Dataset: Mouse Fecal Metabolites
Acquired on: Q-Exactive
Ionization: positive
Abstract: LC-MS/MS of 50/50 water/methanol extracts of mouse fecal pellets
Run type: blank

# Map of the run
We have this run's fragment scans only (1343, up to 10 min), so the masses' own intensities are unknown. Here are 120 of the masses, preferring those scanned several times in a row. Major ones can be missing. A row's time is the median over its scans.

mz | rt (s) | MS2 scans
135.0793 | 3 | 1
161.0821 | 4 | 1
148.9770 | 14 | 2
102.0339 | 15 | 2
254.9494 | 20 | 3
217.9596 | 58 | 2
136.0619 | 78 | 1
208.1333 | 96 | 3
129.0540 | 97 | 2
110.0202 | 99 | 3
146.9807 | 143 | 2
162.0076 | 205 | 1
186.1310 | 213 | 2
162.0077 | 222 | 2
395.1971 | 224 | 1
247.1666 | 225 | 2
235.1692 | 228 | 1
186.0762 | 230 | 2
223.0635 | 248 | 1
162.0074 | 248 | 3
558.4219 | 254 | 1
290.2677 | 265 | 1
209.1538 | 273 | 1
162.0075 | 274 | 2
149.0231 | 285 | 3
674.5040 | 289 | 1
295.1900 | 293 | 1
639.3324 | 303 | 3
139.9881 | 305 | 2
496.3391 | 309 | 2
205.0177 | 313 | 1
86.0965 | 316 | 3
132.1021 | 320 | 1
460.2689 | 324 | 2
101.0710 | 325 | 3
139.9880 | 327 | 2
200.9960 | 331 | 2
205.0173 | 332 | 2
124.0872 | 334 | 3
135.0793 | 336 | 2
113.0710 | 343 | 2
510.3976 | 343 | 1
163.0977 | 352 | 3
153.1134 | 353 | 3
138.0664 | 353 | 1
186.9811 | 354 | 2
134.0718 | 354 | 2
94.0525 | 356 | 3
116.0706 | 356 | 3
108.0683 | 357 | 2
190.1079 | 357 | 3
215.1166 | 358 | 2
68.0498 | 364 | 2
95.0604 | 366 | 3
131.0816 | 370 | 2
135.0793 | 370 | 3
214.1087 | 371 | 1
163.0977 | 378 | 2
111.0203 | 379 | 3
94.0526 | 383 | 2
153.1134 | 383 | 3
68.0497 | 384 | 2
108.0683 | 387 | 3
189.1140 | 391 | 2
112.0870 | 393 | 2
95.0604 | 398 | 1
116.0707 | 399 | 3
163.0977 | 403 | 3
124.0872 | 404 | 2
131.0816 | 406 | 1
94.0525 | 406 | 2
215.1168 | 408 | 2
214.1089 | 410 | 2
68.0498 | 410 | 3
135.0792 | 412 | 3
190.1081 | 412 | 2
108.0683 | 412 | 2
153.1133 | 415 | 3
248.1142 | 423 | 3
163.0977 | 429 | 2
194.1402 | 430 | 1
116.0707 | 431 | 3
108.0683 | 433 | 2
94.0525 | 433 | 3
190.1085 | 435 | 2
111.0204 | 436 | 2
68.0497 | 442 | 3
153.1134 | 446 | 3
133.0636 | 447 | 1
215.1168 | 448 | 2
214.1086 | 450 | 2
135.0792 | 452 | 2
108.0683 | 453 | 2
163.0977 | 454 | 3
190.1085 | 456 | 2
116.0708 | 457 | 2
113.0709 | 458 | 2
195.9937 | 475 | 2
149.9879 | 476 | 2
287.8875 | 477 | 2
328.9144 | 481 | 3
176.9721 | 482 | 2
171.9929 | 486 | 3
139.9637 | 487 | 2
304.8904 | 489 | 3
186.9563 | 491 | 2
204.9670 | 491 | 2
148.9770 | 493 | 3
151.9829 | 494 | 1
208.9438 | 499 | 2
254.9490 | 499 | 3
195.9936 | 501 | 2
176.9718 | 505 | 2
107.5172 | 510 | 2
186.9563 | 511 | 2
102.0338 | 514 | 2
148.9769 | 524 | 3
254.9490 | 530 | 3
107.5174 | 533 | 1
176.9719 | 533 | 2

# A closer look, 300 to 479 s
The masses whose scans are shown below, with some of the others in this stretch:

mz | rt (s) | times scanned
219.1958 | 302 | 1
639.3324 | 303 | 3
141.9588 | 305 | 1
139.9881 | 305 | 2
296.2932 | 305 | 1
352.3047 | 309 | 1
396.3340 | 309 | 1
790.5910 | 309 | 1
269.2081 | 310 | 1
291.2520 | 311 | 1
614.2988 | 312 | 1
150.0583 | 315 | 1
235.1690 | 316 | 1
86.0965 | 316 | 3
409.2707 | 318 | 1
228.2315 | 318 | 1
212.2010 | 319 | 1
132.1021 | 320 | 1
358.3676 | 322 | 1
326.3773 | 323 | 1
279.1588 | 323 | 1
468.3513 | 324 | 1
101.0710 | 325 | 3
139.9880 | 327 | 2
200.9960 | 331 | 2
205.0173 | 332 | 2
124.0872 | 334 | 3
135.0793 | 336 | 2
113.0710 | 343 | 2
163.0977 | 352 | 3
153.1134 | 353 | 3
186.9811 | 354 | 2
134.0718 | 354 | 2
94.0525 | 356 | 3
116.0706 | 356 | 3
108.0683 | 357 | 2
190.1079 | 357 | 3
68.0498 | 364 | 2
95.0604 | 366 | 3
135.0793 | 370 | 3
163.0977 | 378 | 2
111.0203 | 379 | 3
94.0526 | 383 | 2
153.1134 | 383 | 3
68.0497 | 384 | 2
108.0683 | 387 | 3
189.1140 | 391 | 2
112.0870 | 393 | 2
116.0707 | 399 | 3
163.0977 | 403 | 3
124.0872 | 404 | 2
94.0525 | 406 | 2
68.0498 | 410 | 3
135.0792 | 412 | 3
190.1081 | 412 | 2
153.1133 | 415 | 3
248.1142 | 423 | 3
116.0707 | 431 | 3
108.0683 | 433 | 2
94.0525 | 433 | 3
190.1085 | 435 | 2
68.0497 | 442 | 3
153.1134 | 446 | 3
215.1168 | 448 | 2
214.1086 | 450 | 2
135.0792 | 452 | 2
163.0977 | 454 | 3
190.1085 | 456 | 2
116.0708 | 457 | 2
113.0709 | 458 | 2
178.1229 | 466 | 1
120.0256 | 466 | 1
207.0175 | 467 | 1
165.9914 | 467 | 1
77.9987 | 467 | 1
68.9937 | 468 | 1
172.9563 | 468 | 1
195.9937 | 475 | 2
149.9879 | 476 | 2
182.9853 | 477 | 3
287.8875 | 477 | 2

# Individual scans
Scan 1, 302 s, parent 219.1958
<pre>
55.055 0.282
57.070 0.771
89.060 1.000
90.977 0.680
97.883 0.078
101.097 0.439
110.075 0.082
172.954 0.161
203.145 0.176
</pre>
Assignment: Tentatively 1-[2-(2-butoxyethoxy)ethoxy]butane, CCCCOCCOCCOCCCC (C12H26O3, [M+H]+). (p = 0.68). Class: Organooxygen compounds.
Candidates for C12H26O3 [M+H]+, with the chance of each:
68% 1-[2-(2-butoxyethoxy)ethoxy]butane, CCCCOCCOCCOCCCC
32% something else
Annotated peaks:
55.055 = C4H7+
57.070 = C4H9+ loss of C8H18O3
101.097 = C6H13O+ loss of C6H14O2

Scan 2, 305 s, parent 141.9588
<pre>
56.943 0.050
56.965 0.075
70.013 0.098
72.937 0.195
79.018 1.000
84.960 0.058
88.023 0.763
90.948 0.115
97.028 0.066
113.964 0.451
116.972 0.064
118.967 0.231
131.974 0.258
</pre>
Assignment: Reads as inorganic or metal-containing ion. (p = 0.80)

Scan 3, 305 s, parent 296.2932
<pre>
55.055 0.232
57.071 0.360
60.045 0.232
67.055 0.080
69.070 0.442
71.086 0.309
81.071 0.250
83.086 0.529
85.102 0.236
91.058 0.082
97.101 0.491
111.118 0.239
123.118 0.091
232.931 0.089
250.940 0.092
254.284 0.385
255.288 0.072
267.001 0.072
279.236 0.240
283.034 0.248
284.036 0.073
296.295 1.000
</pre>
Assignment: Ion C19H38NO+, likely [M+H]+ of C19H37NO; structure open. (p = 0.79).
Annotated peaks:
55.055 = C4H7+
57.071 = C4H9+
60.045 = C2H6NO+
67.055 = C5H7+
69.070 = C5H9+
71.086 = C5H11+
81.071 = C6H9+
83.086 = C6H11+
85.102 = C6H13+
97.101 = C7H13+ loss of C12H25NO
111.118 = C8H15+ loss of C11H23NO
123.118 = C9H15+ loss of C10H23NO
254.284 = C17H36N+ loss of C2H2O
296.295 = C19H38NO+ precursor

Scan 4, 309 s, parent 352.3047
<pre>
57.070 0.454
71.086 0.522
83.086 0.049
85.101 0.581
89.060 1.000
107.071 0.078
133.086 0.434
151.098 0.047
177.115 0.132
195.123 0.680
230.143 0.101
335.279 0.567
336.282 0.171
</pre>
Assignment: [M+NH4]+ of C18H38O5; a weak lead is 2-[2-[2-(2-decoxyethoxy)ethoxy]ethoxy]ethanol, CCCCCCCCCCOCCOCCOCCOCCO or something close to it. (p = 0.57). Class: Organooxygen compounds.
Annotated peaks:
57.070 = C4H9+
71.086 = C5H11+
83.086 = C6H11+
85.101 = C6H13+
107.071 = C4H11O3+
151.098 = C6H15O4+
195.123 = C8H19O5+ loss of C10H23N
335.279 = C18H39O5+ loss of NH3

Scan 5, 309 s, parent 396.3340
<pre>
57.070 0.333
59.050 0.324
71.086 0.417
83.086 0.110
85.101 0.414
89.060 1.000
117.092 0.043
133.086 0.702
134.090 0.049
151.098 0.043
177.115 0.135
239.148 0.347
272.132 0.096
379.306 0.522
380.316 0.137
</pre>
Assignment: [M+NH4]+ of C20H42O6; a weak lead is 2-[2-[2-[2-(2-decoxyethoxy)ethoxy]ethoxy]ethoxy]ethanol, CCCCCCCCCCOCCOCCOCCOCCOCCO or something close to it. (p = 0.52). Class: Organooxygen compounds.
Annotated peaks:
57.070 = C4H9+
59.050 = C3H7O+
71.086 = C5H11+
83.086 = C6H11+
85.101 = C6H13+
89.060 = C4H9O2+
117.092 = C6H13O2+
133.086 = C6H13O3+
151.098 = C6H15O4+
239.148 = C10H23O6+ loss of C10H23N
379.306 = C20H43O6+ loss of NH3

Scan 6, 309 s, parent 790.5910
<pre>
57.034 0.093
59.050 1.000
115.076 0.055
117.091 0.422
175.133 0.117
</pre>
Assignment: [M+NH4]+ of C39H80O14, probably CC(O)COC(C)COC(C)COC(C)COC(C)COC(C)COC(C)COC(C)COC(C)COC(C)COC(C)COC(C)COC(C)CO. (p = 0.77). Class: Organooxygen compounds.
Candidates for C39H80O14 [M+NH4]+, with the chance of each:
77% CC(O)COC(C)COC(C)COC(C)COC(C)COC(C)COC(C)COC(C)COC(C)COC(C)COC(C)COC(C)COC(C)CO
23% something else
Annotated peaks:
57.034 = C3H5O+
59.050 = C3H7O+
115.076 = C6H11O2+
117.091 = C6H13O2+
175.133 = C9H19O3+

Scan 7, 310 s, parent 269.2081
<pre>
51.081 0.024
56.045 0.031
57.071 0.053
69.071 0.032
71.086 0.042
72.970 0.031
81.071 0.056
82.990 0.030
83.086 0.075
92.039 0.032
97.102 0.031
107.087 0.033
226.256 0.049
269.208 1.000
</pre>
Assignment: Best ion formula, uncertain: C16H29O3+. A better scan would help confirm this. (p = 0.85).
Annotated peaks:
57.071 = C4H9+
69.071 = C5H9+
71.086 = C5H11+ loss of C11H18O3
81.071 = C6H9+ loss of C10H20O3
83.086 = C6H11+ loss of C10H18O3
97.102 = C7H13+ loss of C9H16O3
107.087 = C8H11+ loss of C8H18O3
269.208 = C16H29O3+ precursor

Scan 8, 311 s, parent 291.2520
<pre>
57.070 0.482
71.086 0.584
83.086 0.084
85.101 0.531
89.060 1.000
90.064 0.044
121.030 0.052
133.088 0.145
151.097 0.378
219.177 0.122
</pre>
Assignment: [M+H]+ of C16H34O4; probably 2-[2-(2-decoxyethoxy)ethoxy]ethanol, CCCCCCCCCCOCCOCCOCCO or a near isomer. (p = 0.72). Class: Organooxygen compounds.
Annotated peaks:
57.070 = C4H9+
71.086 = C5H11+
83.086 = C6H11+
85.101 = C6H13+
151.097 = C6H15O4+ loss of C10H20

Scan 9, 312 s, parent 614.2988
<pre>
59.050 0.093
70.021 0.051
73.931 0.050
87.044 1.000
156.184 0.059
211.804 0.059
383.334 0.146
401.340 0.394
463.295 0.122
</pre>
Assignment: Fragments with one fitting formula: 87.044 C4H7O2+, 59.050 C3H7O+. Formula candidates: C30H48NO10S+, score 0.08. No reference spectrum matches.

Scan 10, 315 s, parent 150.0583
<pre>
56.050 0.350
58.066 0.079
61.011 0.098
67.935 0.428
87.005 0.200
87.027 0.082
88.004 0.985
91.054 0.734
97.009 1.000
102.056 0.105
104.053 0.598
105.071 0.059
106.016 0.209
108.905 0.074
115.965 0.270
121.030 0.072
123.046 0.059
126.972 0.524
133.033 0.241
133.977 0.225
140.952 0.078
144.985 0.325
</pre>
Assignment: Ion C5H12NO2S+, likely [M+H]+ of C5H11NO2S; structure open. Much of the strong signal is not assigned to this ion.

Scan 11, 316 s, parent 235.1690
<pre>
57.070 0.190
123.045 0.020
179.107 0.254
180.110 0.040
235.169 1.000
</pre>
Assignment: [M+H]+ of C15H22O2, probably 3,5-Ditert-butyl-4-hydroxybenzaldehyde, CC(C)(C)c1cc(C=O)cc(C(C)(C)C)c1O. (p = 0.87).
Candidates for C15H22O2 [M+H]+, with the chance of each:
87% 3,5-Ditert-butyl-4-hydroxybenzaldehyde, CC(C)(C)c1cc(C=O)cc(C(C)(C)C)c1O
6% 3,5-Di-tert-butylsalicylaldehyde, CC(C)(C)c1cc(C=O)c(O)c(C(C)(C)C)c1
7% something else
Annotated peaks:
57.070 = C4H9+ loss of C11H14O2
123.045 = C7H7O2+ loss of C8H16
179.107 = C11H15O2+ loss of C4H8
235.169 = C15H23O2+ precursor

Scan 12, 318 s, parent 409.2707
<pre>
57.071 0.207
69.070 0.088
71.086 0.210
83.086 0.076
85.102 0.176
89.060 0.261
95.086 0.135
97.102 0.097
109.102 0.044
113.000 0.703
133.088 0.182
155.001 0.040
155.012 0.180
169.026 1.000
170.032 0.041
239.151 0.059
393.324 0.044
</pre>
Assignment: Ion C20H42O6P+, likely [M+H]+ of C20H41O6P; structure open. (p = 0.86).
Candidates for C20H41O6P [M+H]+, with the chance of each:
19% CCCCCCCCCCCCCCCC1OCC(COP(=O)(O)OC)O1 (in silico)
81% something else
Annotated peaks:
57.071 = C4H9+
69.070 = C5H9+
71.086 = C5H11+
83.086 = C6H11+
85.102 = C6H13+
89.060 = C4H9O2+
95.086 = C7H11+
97.102 = C7H13+
109.102 = C8H13+
113.000 = CH6O4P+
133.088 = C6H13O3+
169.026 = C4H10O5P+

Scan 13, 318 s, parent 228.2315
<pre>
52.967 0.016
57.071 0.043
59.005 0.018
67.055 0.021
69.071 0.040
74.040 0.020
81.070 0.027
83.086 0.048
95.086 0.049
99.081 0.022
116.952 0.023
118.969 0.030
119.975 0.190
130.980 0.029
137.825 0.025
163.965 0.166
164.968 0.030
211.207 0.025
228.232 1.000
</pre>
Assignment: Best ion formula, uncertain: C14H30NO+. A better scan would help confirm this.

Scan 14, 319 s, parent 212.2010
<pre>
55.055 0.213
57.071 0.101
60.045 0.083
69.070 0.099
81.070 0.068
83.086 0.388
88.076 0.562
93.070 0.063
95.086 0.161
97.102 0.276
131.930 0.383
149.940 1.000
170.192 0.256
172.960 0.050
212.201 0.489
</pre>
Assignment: Best ion formula, uncertain: C13H26NO+. (p = 0.61).
Candidates for C13H25NO [M+H]+, with the chance of each:
21% N-undec-10-enylacetamide, C=CCCCCCCCCCNC(C)=O
79% something else
Annotated peaks:
55.055 = C4H7+ loss of C9H19NO
57.071 = C4H9+ loss of C9H17NO
60.045 = C2H6NO+ loss of C11H20
69.070 = C5H9+ loss of C8H17NO
81.070 = C6H9+ loss of C7H17NO
83.086 = C6H11+ loss of C7H15NO
88.076 = C4H10NO+ loss of C9H16
93.070 = C7H9+
95.086 = C7H11+ loss of C6H15NO
97.102 = C7H13+ loss of C6H13NO
170.192 = C11H24N+ loss of C2H2O
212.201 = C13H26NO+ precursor

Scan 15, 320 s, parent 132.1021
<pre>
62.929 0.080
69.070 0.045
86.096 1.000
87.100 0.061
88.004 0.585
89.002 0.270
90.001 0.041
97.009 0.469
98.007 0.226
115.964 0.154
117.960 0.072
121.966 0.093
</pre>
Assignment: Ion C6H14NO2+, likely [M+H]+ of C6H13NO2; structure open. Much of the strong signal is not assigned to this ion.

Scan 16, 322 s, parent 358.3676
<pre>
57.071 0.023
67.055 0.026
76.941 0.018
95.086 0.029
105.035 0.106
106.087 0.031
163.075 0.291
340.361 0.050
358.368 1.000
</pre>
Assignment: Composition C22H48NO2+; not identified further.

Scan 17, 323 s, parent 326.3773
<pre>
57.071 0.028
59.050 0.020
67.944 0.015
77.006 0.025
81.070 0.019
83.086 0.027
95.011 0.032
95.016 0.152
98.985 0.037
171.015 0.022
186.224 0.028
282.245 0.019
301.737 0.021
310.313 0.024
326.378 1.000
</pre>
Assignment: Best ion formula, uncertain: C22H48N+. A better scan would help confirm this.

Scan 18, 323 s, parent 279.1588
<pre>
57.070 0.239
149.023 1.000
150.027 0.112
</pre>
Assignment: [M+H]+ of C16H22O4; a weak lead is Dibutyl phthalate, CCCCOC(=O)c1ccccc1C(=O)OCCCC or something close to it. (p = 0.55). Class: Benzene and substituted derivatives.
Annotated peaks:
57.070 = C4H9+
149.023 = C8H5O3+ loss of C8H18O

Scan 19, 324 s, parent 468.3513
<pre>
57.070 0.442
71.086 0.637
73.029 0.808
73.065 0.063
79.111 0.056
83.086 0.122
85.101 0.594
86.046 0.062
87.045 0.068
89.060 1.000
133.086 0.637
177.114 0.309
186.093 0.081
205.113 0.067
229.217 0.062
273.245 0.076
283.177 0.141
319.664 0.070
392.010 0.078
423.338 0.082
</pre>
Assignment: Best ion formula, uncertain: C23H50NO8+. (p = 0.82).
Annotated peaks:
57.070 = C4H9+
71.086 = C5H11+
73.029 = C3H5O2+
73.065 = C4H9O+
83.086 = C6H11+
85.101 = C6H13+
87.045 = C4H7O2+
89.060 = C4H9O2+
133.086 = C6H13O3+
186.093 = C12H12NO+
229.217 = C14H29O2+
273.245 = C16H33O3+ loss of C7H17NO5
283.177 = C12H27O7+ loss of C11H23NO

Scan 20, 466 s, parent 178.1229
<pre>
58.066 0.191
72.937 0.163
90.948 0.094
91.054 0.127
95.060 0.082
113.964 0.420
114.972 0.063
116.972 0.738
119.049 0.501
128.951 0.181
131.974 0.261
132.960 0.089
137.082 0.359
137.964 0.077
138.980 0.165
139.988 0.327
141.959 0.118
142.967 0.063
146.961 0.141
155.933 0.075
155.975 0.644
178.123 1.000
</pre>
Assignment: Best ion formula, uncertain: C11H16NO+. Much of the strong signal is not assigned to this ion.

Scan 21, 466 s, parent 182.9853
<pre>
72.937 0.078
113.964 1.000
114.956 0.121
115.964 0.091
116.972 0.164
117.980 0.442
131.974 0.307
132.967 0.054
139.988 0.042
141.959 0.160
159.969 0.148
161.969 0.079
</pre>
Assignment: Reads as inorganic or metal-containing ion. (p = 0.80)

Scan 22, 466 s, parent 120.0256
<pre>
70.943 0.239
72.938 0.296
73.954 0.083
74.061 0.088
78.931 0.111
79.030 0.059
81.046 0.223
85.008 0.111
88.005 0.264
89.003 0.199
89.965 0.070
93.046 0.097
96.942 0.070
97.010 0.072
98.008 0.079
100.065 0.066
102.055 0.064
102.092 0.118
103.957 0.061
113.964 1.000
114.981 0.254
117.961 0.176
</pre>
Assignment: Reads as inorganic or metal-containing ion. A better scan would help confirm this. (p = 0.78)

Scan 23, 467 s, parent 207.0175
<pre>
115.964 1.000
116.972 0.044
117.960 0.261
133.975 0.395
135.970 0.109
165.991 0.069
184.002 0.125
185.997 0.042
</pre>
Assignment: Reads as inorganic or metal-containing ion. (p = 0.80)

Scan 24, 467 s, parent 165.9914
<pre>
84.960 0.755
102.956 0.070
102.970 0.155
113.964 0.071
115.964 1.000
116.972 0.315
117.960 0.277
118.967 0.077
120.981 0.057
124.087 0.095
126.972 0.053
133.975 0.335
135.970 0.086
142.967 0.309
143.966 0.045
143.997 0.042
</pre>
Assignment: Reads as inorganic or metal-containing ion. (p = 0.80)

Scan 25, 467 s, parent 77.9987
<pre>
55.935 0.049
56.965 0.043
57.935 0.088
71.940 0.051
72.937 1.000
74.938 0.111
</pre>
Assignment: Reads as inorganic or metal-containing ion. (p = 0.80)

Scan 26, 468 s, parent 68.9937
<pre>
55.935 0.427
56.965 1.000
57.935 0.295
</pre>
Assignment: Reads as inorganic or metal-containing ion. (p = 0.80)

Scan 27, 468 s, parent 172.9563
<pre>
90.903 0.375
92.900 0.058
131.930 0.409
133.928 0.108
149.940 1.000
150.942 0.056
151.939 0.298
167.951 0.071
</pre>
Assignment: Reads as inorganic or metal-containing ion. (p = 0.80)

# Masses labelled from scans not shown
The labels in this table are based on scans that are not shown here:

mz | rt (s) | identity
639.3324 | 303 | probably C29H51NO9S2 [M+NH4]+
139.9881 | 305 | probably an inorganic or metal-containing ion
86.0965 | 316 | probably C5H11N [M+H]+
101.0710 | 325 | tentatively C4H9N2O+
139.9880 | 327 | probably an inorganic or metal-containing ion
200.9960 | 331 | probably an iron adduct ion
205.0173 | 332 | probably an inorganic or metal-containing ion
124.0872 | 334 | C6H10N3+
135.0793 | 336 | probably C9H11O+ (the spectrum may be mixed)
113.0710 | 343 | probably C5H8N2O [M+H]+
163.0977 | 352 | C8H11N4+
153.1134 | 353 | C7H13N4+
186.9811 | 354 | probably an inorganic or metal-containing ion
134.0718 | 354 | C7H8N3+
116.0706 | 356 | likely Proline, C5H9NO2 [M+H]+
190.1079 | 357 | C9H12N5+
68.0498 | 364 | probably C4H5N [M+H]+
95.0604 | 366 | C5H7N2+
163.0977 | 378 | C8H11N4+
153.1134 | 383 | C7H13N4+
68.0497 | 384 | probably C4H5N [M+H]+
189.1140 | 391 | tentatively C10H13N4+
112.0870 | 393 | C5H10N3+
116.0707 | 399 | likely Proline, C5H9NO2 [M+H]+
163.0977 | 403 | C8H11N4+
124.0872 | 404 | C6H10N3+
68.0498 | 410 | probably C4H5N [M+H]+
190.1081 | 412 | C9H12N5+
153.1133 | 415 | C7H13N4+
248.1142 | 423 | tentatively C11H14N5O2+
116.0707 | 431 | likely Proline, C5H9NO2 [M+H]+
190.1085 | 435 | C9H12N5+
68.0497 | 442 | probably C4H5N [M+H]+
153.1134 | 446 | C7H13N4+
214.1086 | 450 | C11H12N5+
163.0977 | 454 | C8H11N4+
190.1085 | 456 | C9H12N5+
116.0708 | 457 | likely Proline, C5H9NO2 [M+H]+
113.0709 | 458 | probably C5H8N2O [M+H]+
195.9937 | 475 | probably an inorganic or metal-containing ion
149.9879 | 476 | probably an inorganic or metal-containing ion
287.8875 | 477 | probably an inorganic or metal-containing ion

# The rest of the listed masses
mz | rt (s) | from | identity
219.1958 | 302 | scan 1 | tentatively 1-[2-(2-butoxyethoxy)ethoxy]butane, C12H26O3 [M+H]+, usually a lab contaminant
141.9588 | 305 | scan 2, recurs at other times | probably an inorganic or metal-containing ion (perhaps background, or a peak's tail)
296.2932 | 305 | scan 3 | probably C19H37NO [M+H]+
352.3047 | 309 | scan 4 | tentatively 2-[2-[2-(2-decoxyethoxy)ethoxy]ethoxy]ethanol or an isomer, C18H38O5 [M+NH4]+, usually a lab contaminant
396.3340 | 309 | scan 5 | tentatively 2-[2-[2-[2-(2-decoxyethoxy)ethoxy]ethoxy]ethoxy]ethanol or an isomer, C20H42O6 [M+NH4]+, usually a lab contaminant
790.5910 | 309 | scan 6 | likely CC(O)COC(C)COC(C)COC(C)COC(C)COC(C)COC(C)COC(C)COC(C)COC(C)COC(C)COC(C)COC(C)CO, C39H80O14 [M+NH4]+, usually a lab contaminant
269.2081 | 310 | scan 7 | tentatively C16H29O3+
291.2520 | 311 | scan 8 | likely 2-[2-(2-decoxyethoxy)ethoxy]ethanol or an isomer, C16H34O4 [M+H]+, usually a lab contaminant
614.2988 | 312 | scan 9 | no label
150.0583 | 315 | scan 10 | probably C5H11NO2S [M+H]+ (the spectrum may be mixed)
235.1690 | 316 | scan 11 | likely 3,5-Ditert-butyl-4-hydroxybenzaldehyde, C15H22O2 [M+H]+, usually a lab contaminant
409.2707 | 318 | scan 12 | probably C20H41O6P [M+H]+
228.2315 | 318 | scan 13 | tentatively C14H30NO+
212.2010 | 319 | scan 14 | tentatively C13H26NO+
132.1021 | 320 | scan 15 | probably C6H13NO2 [M+H]+ (the spectrum may be mixed)
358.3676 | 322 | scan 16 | probably C22H48NO2+
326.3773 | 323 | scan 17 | tentatively C22H48N+
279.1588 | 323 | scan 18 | tentatively Dibutyl phthalate or an isomer, C16H22O4 [M+H]+, usually a lab contaminant
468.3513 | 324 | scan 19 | tentatively C23H50NO8+
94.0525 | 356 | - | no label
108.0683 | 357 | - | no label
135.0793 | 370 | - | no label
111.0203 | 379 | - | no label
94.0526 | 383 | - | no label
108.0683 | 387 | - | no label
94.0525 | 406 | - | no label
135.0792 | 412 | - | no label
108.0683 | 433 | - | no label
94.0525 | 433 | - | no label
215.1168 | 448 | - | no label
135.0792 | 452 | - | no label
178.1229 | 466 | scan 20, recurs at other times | tentatively C11H16NO+ (the spectrum may be mixed) (perhaps background, or a peak's tail)
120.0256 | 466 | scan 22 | probably an inorganic or metal-containing ion
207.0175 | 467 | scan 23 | probably an inorganic or metal-containing ion
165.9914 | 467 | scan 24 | probably an inorganic or metal-containing ion
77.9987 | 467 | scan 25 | probably an inorganic or metal-containing ion
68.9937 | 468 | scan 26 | probably an inorganic or metal-containing ion
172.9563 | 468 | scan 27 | probably an inorganic or metal-containing ion
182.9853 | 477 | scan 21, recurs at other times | probably an inorganic or metal-containing ion (perhaps background, or a peak's tail)